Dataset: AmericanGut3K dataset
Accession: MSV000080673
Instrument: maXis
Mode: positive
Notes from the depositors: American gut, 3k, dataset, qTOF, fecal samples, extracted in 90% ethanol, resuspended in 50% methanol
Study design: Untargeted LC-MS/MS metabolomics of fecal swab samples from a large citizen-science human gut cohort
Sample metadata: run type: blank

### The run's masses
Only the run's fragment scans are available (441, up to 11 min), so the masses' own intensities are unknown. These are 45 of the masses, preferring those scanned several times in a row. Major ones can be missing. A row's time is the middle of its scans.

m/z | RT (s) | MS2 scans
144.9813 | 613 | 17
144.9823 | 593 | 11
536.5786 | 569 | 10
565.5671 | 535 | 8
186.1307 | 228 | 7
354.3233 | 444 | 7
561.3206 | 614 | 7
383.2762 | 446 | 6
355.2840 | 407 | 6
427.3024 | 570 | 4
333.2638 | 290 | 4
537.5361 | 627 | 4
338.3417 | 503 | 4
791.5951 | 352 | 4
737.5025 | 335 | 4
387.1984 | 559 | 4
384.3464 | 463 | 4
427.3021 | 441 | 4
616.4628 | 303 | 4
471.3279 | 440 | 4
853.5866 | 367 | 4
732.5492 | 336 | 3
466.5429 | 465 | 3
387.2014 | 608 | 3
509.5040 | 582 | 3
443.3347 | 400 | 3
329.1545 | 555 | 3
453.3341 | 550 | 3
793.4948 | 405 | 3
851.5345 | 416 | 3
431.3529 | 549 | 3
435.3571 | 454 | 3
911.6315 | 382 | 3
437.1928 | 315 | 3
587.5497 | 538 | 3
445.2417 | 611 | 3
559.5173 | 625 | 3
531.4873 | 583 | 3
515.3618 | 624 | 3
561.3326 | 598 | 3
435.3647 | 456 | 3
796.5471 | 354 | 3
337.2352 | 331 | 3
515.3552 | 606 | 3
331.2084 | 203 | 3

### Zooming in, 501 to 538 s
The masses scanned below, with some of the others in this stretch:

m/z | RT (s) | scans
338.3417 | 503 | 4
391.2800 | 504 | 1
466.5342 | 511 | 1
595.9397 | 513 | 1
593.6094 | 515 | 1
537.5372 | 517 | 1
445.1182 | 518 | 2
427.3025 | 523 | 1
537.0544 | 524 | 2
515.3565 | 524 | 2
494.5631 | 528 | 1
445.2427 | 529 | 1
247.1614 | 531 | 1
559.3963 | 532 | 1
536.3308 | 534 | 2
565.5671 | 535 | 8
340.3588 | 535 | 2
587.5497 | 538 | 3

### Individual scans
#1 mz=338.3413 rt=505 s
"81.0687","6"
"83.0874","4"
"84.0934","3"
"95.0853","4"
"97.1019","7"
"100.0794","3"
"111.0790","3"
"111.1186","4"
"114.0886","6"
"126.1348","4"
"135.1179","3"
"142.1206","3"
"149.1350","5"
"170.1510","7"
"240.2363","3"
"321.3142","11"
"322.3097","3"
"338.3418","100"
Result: Probably FA 22:1 amide, C22H43NO, as [M+H]+.

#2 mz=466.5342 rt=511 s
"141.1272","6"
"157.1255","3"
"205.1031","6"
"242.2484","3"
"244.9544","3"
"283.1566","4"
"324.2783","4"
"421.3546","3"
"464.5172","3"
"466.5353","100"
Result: Tentative composition C32H68N+.

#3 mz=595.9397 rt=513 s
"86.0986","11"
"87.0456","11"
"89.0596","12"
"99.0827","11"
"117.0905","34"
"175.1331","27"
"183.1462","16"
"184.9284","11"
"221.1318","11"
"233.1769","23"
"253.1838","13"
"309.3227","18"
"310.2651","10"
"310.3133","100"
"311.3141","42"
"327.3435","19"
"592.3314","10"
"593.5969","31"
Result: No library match. Formula: undetermined. Small ions: 89.0596 C4H9O2+.

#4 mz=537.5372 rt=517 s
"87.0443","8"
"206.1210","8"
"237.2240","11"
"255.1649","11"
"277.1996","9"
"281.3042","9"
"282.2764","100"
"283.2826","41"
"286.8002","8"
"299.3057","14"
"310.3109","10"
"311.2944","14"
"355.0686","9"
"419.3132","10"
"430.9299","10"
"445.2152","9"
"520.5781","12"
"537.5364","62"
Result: Tentative composition C34H69N2O2+.

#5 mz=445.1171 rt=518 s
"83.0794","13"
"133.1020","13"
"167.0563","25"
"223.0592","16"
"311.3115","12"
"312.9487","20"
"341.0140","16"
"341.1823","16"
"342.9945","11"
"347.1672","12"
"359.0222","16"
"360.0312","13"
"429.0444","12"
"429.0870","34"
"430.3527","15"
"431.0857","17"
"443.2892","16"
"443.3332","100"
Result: Tentative composition C20H26KN2O5S+. A better scan would help confirm this.

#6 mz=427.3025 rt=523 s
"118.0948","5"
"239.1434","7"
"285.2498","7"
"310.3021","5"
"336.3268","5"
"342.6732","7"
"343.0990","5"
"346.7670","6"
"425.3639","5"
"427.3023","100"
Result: Tentative composition C20H39N6O4+.

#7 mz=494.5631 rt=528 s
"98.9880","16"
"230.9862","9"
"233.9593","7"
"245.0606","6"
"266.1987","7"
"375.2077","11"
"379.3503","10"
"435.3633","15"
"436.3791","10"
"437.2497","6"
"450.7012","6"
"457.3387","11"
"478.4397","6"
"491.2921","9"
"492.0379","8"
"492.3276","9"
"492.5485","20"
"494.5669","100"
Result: Tentative composition C34H72N+. A better scan would help confirm this.

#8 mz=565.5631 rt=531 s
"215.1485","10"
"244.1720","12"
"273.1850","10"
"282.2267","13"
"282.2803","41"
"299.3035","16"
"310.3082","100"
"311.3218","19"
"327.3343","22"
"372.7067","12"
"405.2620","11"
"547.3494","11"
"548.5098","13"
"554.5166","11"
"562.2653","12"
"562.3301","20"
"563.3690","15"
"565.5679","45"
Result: Tentative composition C36H73N2O2+. A better scan would help confirm this.
Peak assignments: 565.5679 C36H73N2O2+ precursor; 327.3343 C20H43N2O+; 310.3082 C20H40NO+; 299.3035 C18H39N2O+; 282.2803 C18H36NO+
Possible structures for C36H72N2O2 [M+H]+ (probability): N-[2-(hexadecanoylamino)ethyl]octadecanamide, CCCCCCCCCCCCCCCCCC(=O)NCCNC(=O)CCCCCCCCCCCCCCC 21%; N-[4-(hexadecanoylamino)butyl]hexadecanamide, CCCCCCCCCCCCCCCC(=O)NCCCCNC(=O)CCCCCCCCCCCCCCC 14%; not listed 65%

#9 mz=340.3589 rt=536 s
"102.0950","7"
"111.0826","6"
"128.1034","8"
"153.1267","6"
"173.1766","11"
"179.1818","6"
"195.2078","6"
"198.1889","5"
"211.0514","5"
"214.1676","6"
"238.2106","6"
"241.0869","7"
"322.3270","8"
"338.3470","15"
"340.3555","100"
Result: Tentative composition C22H46NO+. A better scan would help confirm this.

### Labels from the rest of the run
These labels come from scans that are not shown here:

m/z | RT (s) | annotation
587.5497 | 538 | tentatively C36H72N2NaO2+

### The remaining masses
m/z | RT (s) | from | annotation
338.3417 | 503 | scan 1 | likely FA 22:1 amide, C22H43NO [M+H]+, usually a lab contaminant
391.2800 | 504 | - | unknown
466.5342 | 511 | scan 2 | tentatively C32H68N+
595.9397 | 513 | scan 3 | unknown
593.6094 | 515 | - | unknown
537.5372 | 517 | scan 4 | tentatively C34H69N2O2+
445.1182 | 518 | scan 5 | tentatively C20H26KN2O5S+
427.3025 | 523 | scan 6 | tentatively C20H39N6O4+
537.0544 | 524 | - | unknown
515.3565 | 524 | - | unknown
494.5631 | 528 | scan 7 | tentatively C34H72N+
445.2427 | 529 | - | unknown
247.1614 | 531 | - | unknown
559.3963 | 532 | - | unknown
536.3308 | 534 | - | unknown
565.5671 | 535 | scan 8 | tentatively C36H73N2O2+
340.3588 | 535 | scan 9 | tentatively C22H46NO+